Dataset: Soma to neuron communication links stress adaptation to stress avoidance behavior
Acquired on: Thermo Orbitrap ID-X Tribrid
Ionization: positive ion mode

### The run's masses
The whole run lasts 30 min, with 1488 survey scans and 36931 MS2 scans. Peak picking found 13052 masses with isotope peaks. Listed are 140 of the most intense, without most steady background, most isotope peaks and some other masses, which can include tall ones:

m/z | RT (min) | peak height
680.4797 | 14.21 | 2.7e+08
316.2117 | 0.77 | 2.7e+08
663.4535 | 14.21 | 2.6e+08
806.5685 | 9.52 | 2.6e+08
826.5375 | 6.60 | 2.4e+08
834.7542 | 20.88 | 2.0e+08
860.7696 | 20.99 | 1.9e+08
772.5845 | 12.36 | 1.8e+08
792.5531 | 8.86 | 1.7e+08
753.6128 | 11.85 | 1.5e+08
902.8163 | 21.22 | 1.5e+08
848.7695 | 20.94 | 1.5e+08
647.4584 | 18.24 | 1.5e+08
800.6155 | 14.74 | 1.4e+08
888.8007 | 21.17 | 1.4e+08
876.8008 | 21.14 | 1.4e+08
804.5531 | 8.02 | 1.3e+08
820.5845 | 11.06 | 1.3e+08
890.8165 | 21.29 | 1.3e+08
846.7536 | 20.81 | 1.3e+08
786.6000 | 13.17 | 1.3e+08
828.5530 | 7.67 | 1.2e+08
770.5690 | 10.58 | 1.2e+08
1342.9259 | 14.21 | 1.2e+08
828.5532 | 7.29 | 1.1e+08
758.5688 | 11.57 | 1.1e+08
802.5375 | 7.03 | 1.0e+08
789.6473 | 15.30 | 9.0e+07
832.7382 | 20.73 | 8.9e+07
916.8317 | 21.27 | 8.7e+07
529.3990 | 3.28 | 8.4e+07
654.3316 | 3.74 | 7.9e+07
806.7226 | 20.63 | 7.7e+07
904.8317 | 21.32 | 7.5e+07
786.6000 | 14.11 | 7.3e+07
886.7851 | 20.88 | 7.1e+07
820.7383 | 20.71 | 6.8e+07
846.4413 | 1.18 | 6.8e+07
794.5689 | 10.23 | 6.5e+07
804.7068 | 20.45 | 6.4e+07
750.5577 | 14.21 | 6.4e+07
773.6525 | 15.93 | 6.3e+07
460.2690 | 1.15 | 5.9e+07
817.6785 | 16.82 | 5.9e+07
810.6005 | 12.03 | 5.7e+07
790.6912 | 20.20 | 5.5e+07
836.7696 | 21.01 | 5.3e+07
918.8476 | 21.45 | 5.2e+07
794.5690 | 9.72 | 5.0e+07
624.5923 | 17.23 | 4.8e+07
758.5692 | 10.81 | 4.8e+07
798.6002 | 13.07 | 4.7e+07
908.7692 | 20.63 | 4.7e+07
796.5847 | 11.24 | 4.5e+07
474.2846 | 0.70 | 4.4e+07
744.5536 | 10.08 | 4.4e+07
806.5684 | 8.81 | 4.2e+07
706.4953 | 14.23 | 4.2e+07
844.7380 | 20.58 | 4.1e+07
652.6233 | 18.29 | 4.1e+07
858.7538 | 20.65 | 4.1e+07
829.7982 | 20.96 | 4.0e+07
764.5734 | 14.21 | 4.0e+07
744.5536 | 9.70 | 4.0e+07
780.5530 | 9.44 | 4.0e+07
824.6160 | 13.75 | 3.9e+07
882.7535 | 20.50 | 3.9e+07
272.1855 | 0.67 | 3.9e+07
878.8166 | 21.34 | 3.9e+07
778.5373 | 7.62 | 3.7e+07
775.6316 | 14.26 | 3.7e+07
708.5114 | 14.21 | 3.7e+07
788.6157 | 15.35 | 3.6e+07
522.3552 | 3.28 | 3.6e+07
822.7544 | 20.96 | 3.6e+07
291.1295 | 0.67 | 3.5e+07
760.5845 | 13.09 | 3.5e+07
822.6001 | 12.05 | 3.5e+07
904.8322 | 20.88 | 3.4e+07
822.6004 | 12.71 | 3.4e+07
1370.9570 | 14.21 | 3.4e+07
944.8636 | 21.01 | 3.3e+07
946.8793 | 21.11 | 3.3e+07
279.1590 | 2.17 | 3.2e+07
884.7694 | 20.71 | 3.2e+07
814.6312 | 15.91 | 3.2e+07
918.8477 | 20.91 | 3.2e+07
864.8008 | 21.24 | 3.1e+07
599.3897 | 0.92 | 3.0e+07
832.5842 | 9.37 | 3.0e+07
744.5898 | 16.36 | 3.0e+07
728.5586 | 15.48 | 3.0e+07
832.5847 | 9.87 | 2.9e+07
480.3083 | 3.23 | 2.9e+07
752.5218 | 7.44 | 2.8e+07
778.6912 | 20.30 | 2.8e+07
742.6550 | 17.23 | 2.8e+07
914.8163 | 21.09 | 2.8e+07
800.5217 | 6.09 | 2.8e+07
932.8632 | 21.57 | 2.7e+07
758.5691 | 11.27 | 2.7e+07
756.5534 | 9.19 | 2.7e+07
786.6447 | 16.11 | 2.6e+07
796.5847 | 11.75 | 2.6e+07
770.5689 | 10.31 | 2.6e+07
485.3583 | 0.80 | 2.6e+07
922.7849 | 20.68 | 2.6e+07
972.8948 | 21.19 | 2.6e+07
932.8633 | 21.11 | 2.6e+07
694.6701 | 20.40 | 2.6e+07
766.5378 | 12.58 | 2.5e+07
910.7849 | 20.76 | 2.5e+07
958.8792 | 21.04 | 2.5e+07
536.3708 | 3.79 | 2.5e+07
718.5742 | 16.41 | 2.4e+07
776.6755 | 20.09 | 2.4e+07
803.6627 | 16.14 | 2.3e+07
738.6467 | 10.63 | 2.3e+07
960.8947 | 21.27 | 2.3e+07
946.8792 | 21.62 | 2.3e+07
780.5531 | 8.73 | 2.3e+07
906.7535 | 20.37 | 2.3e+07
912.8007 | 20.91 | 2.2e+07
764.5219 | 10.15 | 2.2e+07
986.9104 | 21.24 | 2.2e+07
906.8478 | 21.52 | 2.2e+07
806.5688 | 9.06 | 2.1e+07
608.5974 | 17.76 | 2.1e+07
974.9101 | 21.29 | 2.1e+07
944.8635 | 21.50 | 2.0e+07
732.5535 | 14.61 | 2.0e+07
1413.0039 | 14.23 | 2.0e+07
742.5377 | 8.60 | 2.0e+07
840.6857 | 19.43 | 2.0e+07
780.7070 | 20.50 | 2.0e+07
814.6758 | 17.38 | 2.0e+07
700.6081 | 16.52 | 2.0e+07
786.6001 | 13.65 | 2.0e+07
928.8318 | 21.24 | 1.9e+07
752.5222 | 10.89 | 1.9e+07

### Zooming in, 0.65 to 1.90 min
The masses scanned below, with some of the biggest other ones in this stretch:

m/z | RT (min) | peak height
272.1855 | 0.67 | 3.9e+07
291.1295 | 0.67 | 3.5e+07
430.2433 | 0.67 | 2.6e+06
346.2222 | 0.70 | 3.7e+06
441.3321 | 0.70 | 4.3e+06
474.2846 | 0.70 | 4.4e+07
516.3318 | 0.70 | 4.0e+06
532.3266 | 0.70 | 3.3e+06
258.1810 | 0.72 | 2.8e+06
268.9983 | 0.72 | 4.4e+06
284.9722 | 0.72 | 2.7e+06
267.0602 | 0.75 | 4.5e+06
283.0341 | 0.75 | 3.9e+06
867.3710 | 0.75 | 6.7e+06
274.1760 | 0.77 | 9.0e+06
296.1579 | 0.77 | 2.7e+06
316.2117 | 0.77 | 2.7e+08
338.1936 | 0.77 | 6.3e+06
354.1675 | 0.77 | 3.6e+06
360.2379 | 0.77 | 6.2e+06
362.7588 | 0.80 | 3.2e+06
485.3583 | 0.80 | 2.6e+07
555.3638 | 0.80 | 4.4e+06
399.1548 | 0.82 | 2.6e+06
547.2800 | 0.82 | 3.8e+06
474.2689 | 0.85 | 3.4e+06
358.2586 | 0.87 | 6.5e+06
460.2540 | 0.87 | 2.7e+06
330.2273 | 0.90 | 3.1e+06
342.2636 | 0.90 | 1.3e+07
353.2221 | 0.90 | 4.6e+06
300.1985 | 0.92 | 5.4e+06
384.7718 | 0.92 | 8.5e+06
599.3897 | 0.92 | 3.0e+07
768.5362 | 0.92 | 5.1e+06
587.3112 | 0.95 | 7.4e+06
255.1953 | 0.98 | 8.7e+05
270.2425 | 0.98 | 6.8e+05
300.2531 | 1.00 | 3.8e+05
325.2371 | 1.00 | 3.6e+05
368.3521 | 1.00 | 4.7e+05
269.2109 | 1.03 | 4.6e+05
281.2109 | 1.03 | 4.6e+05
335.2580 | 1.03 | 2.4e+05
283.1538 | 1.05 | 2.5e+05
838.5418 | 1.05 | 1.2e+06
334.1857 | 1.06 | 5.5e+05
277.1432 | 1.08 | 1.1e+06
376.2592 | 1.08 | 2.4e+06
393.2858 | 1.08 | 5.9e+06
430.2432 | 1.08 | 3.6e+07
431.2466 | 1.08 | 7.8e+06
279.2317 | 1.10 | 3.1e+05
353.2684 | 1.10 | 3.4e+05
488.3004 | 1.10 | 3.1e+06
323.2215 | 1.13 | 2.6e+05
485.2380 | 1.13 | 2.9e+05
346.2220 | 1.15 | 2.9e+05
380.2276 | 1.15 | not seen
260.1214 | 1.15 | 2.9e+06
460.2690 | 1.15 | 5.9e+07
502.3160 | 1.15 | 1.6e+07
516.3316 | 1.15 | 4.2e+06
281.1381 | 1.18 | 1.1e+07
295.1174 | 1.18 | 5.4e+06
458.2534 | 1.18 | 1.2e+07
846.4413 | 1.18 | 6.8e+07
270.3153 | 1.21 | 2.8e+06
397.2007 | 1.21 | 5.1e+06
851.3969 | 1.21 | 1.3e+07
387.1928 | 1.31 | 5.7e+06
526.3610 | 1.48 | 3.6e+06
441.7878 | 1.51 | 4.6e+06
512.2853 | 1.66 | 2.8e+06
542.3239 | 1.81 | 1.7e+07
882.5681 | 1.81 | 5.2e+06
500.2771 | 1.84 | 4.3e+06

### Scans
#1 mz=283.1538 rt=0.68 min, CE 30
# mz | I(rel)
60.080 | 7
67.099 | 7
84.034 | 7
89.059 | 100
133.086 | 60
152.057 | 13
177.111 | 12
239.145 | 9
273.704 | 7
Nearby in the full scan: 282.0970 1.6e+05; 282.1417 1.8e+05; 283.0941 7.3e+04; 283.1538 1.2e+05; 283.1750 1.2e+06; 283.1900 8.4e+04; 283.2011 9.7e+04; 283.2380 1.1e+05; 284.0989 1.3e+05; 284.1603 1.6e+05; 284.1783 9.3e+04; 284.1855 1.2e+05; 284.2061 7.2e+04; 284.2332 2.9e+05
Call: Best ion formula, uncertain: C15H23O5+. A better scan would help confirm this. (p = 0.81) The spectrum may be mixed.

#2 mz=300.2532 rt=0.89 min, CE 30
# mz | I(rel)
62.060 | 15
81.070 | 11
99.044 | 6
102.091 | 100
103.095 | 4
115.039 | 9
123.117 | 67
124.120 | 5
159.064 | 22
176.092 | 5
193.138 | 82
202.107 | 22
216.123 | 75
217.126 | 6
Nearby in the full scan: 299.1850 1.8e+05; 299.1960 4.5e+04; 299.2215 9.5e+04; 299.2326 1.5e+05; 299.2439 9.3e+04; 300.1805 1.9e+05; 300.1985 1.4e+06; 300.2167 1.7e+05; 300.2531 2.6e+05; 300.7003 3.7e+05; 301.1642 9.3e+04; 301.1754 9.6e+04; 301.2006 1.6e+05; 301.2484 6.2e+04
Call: Best ion formula, uncertain: C17H34NO3+. A better scan would help confirm this. The spectrum may be mixed.

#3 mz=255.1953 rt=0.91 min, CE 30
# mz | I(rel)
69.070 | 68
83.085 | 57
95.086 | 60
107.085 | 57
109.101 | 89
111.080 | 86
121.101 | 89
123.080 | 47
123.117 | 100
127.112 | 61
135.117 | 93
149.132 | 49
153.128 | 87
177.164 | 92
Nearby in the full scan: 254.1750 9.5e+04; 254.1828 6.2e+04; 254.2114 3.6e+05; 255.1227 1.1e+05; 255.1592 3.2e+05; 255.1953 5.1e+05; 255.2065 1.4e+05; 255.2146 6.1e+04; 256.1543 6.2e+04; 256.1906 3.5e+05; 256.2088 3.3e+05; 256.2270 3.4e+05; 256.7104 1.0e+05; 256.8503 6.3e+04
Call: Peaks explained: 135.117 C10H15+, 123.117 C9H15+. C15H27O3+; most likely C15H26O3 as [M+H]+. No structure assigned. (p = 0.94).
Chance of each structure for C15H26O3 [M+H]+:
  6-Acetoxydihydrotheaspirane, CC(=O)OC1(C)CCCC(C)(C)C12CCC(C)O2: 13%
  other: 87%

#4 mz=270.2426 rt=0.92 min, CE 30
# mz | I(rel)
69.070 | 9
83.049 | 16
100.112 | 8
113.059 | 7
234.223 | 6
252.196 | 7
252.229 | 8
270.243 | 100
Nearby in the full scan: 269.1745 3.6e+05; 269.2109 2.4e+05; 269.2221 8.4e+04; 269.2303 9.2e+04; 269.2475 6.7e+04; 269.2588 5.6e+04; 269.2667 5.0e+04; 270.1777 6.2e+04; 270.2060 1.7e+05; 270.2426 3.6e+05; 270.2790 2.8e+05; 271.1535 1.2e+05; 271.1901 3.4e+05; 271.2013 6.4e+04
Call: Assigned ions: 83.049 C5H7O+, 69.070 C5H9+. Composition C16H32NO2+; not identified further. (p = 0.94).
Chance of each structure for C16H31NO2 [M+H]+:
  2-(diethylamino)ethyl 2-cyclohexylbutanoate, CCC(C(=O)OCCN(CC)CC)C1CCCCC1: 7%
  10-(4-methylpiperidin-1-yl)decanoic acid, CC1CCN(CCCCCCCCCC(=O)O)CC1: 3%
  other: 90%

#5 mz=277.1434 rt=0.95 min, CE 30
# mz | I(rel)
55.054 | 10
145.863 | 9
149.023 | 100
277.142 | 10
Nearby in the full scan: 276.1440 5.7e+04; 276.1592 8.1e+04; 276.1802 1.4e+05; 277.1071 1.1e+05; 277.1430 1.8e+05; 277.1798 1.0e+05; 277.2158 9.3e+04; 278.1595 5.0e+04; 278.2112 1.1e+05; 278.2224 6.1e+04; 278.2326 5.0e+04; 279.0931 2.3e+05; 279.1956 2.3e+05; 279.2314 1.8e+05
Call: Fragment formulas: 149.023 C8H5O3+, 55.054 C4H7+. Composition C16H21O4+; not identified further. (p = 0.95). Likely class: Benzene and substituted derivatives.
Chance of each structure:
  Mono(2-ethyl-5-hydroxyhexyl)phthalate, CCC(CCC(C)O)COC(=O)c1ccccc1C(=O)O as [M+H-H2O]+: 9%
  CC1(C)CCC(OC(=O)c2ccccc2C(=O)O)CC1 as [M+H]+: 7%
  2-(2,2-dimethylcyclohexyl)oxycarbonylbenzoic acid, CC1(C)CCCCC1OC(=O)c1ccccc1C(=O)O as [M+H]+: 3%
  other: 81%

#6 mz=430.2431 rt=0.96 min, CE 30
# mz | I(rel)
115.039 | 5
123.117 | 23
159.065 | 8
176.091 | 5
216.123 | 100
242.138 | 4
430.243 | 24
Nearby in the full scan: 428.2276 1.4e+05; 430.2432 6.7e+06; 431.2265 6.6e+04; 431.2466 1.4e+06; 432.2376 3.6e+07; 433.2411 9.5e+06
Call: Peaks explained: 216.123 C10H18NO4+, 176.091 C7H14NO4+, 159.065 C7H11O4+, 123.117 C9H15+. Composition C21H36NO8+; not identified further. (p = 0.99) Likely class: Carboxylic acids and derivatives.

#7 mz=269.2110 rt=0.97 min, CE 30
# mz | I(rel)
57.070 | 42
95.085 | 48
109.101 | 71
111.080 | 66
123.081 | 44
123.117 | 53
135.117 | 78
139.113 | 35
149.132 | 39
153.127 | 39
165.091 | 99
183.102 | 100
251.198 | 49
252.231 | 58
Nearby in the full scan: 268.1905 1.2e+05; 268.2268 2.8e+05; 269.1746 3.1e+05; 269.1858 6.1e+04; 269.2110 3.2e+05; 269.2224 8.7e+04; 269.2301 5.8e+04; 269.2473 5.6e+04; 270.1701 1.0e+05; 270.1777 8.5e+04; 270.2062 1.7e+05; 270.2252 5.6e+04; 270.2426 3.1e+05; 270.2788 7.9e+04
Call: Fragment formulas: 183.102 C10H15O3+, 135.117 C10H15+, 109.101 C8H13+. Composition C16H29O3+; not identified further. (p = 0.93).
Chance of each structure for C16H28O3 [M+H]+:
  oxacycloheptadecane-2,13-dione, O=C1CCCCCCCCCCC(=O)OCCCC1: 6%
  oxacycloheptadecane-2,14-dione, O=C1CCCCCCCCCCCC(=O)OCCC1: 5%
  CCCCCCCCCCCC(=O)OCC#CCO (in silico): 4%
  other: 85%

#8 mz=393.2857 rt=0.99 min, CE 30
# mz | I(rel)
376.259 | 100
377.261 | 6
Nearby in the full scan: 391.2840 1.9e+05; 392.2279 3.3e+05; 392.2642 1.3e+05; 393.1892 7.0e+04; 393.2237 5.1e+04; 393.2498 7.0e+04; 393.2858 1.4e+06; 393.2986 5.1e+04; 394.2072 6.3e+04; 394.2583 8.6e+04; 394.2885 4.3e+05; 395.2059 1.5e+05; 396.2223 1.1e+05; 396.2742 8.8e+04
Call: Composition C21H37N4O3+; not identified further. (p = 0.97)

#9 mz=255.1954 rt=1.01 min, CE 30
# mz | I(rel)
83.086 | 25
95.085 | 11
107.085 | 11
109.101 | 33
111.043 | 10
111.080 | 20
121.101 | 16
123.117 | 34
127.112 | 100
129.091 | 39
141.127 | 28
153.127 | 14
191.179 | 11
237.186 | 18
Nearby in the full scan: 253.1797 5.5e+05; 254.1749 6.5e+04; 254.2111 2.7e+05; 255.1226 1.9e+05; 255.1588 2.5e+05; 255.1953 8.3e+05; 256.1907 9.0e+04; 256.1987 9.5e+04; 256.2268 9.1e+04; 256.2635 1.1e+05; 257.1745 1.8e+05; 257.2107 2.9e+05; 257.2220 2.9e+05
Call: Assigned ions: 141.127 C9H17O+, 129.091 C7H13O2+, 127.112 C8H15O+, 123.117 C9H15+, 109.101 C8H13+, 83.086 C6H11+. Composition C15H27O3+; not identified further. (p = 1.00)

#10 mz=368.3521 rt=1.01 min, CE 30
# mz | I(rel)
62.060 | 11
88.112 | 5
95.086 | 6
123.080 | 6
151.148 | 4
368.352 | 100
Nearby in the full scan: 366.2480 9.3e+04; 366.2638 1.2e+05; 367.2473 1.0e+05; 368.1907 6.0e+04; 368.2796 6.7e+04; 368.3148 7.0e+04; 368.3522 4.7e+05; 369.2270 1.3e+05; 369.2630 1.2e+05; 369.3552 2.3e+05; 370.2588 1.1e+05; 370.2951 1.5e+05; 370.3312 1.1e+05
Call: Fragment formulas: 123.080 C8H11O+, 95.086 C7H11+, 88.112 C5H14N+, 62.060 C2H8NO+. Level 3: NAE 21:1 | C23H45NO2 | [M+H]+.

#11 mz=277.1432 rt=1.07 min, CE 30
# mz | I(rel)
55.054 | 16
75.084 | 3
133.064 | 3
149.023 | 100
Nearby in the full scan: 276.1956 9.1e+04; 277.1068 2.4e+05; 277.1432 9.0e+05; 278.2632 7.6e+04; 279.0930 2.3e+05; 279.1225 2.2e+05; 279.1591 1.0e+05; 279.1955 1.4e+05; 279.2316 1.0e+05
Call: Fragments: 149.023 C8H5O3+, 55.054 C4H7+. Composition C16H21O4+; not identified further. (p = 0.97)

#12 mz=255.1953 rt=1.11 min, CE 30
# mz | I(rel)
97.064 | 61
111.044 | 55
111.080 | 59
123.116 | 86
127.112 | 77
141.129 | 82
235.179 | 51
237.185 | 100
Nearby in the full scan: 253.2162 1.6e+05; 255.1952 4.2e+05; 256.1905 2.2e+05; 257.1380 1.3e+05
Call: Assigned ions: 237.185 C15H25O2+, 127.112 C8H15O+, 123.116 C9H15+. Composition C15H27O3+; not identified further. (p = 1.00)

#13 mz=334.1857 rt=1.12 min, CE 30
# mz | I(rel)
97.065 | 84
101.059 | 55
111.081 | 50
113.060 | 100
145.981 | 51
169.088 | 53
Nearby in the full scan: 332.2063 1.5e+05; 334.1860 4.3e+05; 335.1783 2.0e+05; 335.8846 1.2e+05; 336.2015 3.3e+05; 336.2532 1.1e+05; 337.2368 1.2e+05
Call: Fragment formulas: 113.060 C6H9O2+, 97.065 C6H9O+. Composition C15H28NO7+; not identified further. (p = 0.97)

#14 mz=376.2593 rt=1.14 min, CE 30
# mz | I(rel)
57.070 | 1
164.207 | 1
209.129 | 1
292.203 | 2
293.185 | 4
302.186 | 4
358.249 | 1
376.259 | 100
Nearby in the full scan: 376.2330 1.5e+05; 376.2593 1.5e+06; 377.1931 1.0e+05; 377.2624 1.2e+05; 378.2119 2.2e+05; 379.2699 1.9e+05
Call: Comes out with scan 8, whose fragments include this mass, so it may be a piece formed before the scan. From this scan alone: Fragment formulas: 358.249 C21H32N3O2+, 302.186 C17H24N3O2+, 293.185 C16H25N2O3+, 57.070 C4H9+. Composition C21H34N3O3+; not identified further. (p = 0.93) Likely class: Benzene and substituted derivatives.

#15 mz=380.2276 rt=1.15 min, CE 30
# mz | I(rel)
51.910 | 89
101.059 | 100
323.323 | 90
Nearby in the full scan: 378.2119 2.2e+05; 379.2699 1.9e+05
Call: Best ion formula, uncertain: C17H34NO8+.

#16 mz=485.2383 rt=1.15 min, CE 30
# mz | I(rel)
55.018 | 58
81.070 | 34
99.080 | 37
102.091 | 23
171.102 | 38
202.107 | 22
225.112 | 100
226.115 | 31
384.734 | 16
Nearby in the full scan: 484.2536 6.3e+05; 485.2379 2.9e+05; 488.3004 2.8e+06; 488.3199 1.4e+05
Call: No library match. Formula: undetermined. Fragments with one fitting formula: 171.102 C9H15O3+, 102.091 C5H12NO+, 99.080 C6H11O+, 81.070 C6H9+, 55.018 C3H3O+.

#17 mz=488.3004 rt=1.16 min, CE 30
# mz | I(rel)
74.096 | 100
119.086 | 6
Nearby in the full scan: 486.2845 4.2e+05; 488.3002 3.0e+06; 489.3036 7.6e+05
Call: Best ion formula, uncertain: C28H42NO6+. A better scan would help confirm this. (p = 0.79)

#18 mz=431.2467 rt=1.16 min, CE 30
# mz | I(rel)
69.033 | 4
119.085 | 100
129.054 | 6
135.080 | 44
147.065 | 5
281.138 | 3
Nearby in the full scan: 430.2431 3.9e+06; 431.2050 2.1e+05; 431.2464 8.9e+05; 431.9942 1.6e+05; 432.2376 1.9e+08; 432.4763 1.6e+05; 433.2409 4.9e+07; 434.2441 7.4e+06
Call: Composition C21H36NO8+; not identified further. The selected precursor is its M+1 isotope peak. (p = 0.97)

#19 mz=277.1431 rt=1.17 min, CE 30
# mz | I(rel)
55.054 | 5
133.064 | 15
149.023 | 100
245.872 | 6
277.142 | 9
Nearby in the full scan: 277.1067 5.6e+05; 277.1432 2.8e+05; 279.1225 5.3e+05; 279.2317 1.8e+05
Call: Peaks explained: 149.023 C8H5O3+, 133.064 C9H9O+, 55.054 C4H7+. Composition C16H21O4+; not identified further. (p = 0.97)

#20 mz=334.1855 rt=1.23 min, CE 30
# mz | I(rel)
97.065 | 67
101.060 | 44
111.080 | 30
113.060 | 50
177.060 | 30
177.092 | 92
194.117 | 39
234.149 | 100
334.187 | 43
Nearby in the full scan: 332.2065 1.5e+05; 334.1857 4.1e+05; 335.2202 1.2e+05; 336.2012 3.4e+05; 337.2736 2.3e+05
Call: Composition C15H28NO7+; not identified further. A better scan would help confirm this. (p = 0.95)

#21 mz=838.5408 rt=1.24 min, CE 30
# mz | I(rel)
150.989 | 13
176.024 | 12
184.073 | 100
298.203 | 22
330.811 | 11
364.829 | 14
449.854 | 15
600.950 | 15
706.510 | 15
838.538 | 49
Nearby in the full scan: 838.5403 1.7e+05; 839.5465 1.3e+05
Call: Level 4: C49H77NO8P+.

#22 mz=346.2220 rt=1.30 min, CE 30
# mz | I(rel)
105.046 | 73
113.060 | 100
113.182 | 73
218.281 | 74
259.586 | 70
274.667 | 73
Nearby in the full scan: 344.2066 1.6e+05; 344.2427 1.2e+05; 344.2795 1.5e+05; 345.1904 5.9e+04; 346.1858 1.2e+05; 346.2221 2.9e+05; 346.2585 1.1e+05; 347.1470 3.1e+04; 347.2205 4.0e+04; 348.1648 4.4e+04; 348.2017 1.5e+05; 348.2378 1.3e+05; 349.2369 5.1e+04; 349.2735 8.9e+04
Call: Best ion formula, uncertain: C17H32NO6+. A better scan would help confirm this. Much of the strong signal is not assigned to this ion.

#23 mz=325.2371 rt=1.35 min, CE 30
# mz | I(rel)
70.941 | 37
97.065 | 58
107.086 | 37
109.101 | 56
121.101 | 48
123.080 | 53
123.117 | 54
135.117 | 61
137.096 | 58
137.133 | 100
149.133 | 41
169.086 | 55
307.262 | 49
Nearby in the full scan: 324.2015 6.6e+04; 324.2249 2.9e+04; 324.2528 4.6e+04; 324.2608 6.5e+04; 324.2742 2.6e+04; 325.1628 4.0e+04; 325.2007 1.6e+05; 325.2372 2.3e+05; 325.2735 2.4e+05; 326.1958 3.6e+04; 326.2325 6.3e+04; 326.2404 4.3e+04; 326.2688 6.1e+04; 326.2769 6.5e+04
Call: Peaks explained: 137.133 C10H17+, 135.117 C10H15+. Best ion formula, uncertain: C19H33O4+. (p = 0.68) The spectrum may be mixed.
Chance of each structure for C19H32O4 [M+H]+:
  CC1=C(CCC2(C)CCC(C(C)C(=O)O)OO2)C(C)(C)CCC1: 17%
  Cyclonerodiol A, CC(=O)OC1(C)CCC(C(C)(CCC=C(C)C)OC(C)=O)C1C: 5%
  C=CC(C)(CCC1C(C)(C)CCCC1(C)OC(C)=O)OC(C)=O: 3%
  other: 75%

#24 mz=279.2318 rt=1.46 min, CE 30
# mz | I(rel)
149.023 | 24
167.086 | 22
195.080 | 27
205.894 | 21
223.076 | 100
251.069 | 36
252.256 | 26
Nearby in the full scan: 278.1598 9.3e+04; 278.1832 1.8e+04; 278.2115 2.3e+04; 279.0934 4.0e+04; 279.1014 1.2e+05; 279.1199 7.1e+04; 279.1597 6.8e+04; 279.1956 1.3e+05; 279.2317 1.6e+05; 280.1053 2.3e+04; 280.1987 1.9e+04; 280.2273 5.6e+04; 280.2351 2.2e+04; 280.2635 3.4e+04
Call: Composition C18H31O2+; not identified further. A better scan would help confirm this. Much of the strong signal is not assigned to this ion. The spectrum may be mixed.

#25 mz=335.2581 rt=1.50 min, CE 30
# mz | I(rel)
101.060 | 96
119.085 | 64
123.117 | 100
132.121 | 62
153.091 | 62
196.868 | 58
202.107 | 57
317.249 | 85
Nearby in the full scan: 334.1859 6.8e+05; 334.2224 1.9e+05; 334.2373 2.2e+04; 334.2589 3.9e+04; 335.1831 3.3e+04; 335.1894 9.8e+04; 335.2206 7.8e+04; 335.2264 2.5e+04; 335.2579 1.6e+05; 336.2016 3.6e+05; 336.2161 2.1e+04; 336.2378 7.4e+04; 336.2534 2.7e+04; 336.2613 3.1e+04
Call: Fragments: 123.117 C9H15+, 101.060 C5H9O2+. Best ion formula, uncertain: C21H35O3+. (p = 0.76) The spectrum may be mixed.
Chance of each structure for C21H34O3 [M+H]+:
  CC12CCC(O)CC1CCC1C2CCC2(C)C1CCC21OCCO1: 10%
  CC1CCC2(C)C(CCCC2(C)C)C1(C)CCC1=CC(=O)OC1O: 5%
  CC12CCC3C(CCC4CC5(CCC43C)OCCO5)C1CCC2O: 4%
  other: 81%

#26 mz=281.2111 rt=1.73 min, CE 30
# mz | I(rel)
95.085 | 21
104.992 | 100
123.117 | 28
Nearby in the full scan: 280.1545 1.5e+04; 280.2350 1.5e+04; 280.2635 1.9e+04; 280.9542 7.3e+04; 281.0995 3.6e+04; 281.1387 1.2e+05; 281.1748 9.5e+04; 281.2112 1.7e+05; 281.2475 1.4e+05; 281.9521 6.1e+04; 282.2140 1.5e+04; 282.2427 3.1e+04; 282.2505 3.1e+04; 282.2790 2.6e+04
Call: Composition C17H29O3+; not identified further. A better scan would help confirm this. Much of the strong signal is not assigned to this ion. The spectrum may be mixed.

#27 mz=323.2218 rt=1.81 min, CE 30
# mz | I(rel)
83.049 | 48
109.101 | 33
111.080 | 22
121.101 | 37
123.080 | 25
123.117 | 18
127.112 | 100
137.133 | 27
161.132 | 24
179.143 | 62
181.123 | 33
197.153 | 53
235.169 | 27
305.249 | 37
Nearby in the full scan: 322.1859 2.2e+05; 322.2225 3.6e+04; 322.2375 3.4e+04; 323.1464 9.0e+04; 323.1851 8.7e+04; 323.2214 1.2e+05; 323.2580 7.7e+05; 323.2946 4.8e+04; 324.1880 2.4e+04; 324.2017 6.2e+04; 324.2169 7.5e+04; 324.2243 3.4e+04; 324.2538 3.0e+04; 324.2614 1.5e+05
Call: Best ion formula, uncertain: C19H31O4+. A better scan would help confirm this. (p = 0.90) The spectrum may be mixed.

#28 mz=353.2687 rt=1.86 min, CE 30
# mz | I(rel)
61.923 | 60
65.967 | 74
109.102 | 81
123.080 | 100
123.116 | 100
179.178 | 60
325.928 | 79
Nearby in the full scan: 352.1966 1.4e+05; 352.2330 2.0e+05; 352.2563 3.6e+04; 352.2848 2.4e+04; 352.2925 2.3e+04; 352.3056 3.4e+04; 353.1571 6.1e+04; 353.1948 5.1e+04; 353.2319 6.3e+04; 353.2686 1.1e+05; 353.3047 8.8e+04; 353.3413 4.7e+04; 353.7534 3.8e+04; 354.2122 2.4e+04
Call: Assigned product ions: 123.116 C9H15+, 123.080 C8H11O+, 109.102 C8H13+. Best ion formula, uncertain: C21H37O4+. (p = 0.65) The spectrum may be mixed.

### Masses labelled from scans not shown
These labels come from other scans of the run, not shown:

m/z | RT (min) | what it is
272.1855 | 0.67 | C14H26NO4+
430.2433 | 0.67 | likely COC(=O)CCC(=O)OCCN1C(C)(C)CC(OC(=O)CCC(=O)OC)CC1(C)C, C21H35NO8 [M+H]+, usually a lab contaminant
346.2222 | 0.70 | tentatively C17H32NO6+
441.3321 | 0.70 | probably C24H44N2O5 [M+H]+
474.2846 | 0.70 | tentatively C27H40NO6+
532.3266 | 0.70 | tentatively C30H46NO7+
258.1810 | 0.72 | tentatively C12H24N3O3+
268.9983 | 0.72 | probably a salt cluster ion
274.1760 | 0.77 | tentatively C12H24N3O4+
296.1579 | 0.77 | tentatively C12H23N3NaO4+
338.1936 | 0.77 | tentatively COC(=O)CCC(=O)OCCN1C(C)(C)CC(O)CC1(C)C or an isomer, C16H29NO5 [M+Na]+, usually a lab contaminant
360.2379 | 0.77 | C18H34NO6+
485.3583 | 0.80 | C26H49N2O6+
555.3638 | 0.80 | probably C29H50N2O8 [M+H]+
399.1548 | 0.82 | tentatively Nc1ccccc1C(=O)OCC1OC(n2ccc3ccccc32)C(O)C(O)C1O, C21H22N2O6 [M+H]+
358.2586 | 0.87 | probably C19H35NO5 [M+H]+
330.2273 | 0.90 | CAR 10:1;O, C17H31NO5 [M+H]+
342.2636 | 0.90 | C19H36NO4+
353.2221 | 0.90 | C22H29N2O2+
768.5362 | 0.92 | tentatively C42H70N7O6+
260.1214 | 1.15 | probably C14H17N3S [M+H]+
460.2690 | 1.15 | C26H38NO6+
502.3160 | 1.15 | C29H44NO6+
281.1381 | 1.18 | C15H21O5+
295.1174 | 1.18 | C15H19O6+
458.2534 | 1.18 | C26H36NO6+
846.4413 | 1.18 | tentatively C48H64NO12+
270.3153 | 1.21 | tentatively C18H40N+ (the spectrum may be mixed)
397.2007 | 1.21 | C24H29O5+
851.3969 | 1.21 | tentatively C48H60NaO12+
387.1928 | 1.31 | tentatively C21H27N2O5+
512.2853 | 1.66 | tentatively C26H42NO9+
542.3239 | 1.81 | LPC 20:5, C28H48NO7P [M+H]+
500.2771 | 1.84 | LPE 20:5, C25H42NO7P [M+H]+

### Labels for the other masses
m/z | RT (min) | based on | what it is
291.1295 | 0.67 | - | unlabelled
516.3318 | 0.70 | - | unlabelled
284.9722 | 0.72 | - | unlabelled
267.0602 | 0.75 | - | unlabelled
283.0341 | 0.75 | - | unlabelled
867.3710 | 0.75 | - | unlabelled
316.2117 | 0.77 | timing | probably [M+H]+ of the molecule that gives 338.1936 (tentatively COC(=O)CCC(=O)OCCN1C(C)(C)CC(O)CC1(C)C or an isomer), usually a lab contaminant
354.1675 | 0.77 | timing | probably [M+K]+ of the molecule that gives 338.1936 (tentatively COC(=O)CCC(=O)OCCN1C(C)(C)CC(O)CC1(C)C or an isomer), usually a lab contaminant
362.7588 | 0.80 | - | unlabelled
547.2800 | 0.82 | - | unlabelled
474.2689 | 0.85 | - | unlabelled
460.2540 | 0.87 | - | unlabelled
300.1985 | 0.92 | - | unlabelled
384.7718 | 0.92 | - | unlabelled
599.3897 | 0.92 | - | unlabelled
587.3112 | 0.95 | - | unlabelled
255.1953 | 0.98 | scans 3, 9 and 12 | probably C15H26O3 [M+H]+
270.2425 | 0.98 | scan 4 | C16H32NO2+
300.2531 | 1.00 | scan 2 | tentatively C17H34NO3+ (the spectrum may be mixed)
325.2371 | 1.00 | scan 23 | tentatively C19H33O4+ (the spectrum may be mixed)
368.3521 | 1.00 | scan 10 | NAE 21:1, C23H45NO2 [M+H]+
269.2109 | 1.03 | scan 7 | C16H29O3+
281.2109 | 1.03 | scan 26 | probably C17H29O3+ (the spectrum may be mixed)
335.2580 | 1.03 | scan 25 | tentatively C21H35O3+ (the spectrum may be mixed)
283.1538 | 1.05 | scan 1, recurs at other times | tentatively C15H23O5+ (the spectrum may be mixed) (perhaps background, or a peak's tail)
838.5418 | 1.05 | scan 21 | C49H77NO8P+
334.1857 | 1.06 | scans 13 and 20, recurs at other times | C15H28NO7+ (perhaps background, or a peak's tail)
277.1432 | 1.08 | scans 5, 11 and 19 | C16H21O4+
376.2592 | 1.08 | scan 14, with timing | C21H34N3O3+, probably an in-source fragment of the molecule that gives 393.2858 (C21H37N4O3+)
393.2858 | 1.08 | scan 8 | C21H37N4O3+
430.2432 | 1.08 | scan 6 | C21H36NO8+
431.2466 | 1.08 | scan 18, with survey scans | probably an isotope peak of 430.2432
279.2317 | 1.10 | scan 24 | probably C18H31O2+ (the spectrum may be mixed)
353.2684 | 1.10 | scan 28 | tentatively C21H37O4+ (the spectrum may be mixed)
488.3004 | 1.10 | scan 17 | tentatively C28H42NO6+
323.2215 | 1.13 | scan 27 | tentatively C19H31O4+ (the spectrum may be mixed)
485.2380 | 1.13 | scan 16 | unlabelled
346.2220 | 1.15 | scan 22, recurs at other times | tentatively C17H32NO6+ (the spectrum may be mixed) (perhaps background, or a peak's tail)
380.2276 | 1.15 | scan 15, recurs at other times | tentatively C17H34NO8+ (not in the survey scan, so doubtful) (perhaps background, or a peak's tail)
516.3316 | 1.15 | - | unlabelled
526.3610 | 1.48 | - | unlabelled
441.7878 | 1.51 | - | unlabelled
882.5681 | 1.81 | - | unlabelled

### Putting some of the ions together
- At 0.77 min, 3 masses probably come from one molecule, tentatively COC(=O)CCC(=O)OCCN1C(C)(C)CC(O)CC1(C)C or an isomer (C16H29NO5), usually a lab contaminant: 338.1936 [M+Na]+, 316.2117 [M+H]+ and 354.1675 [M+K]+.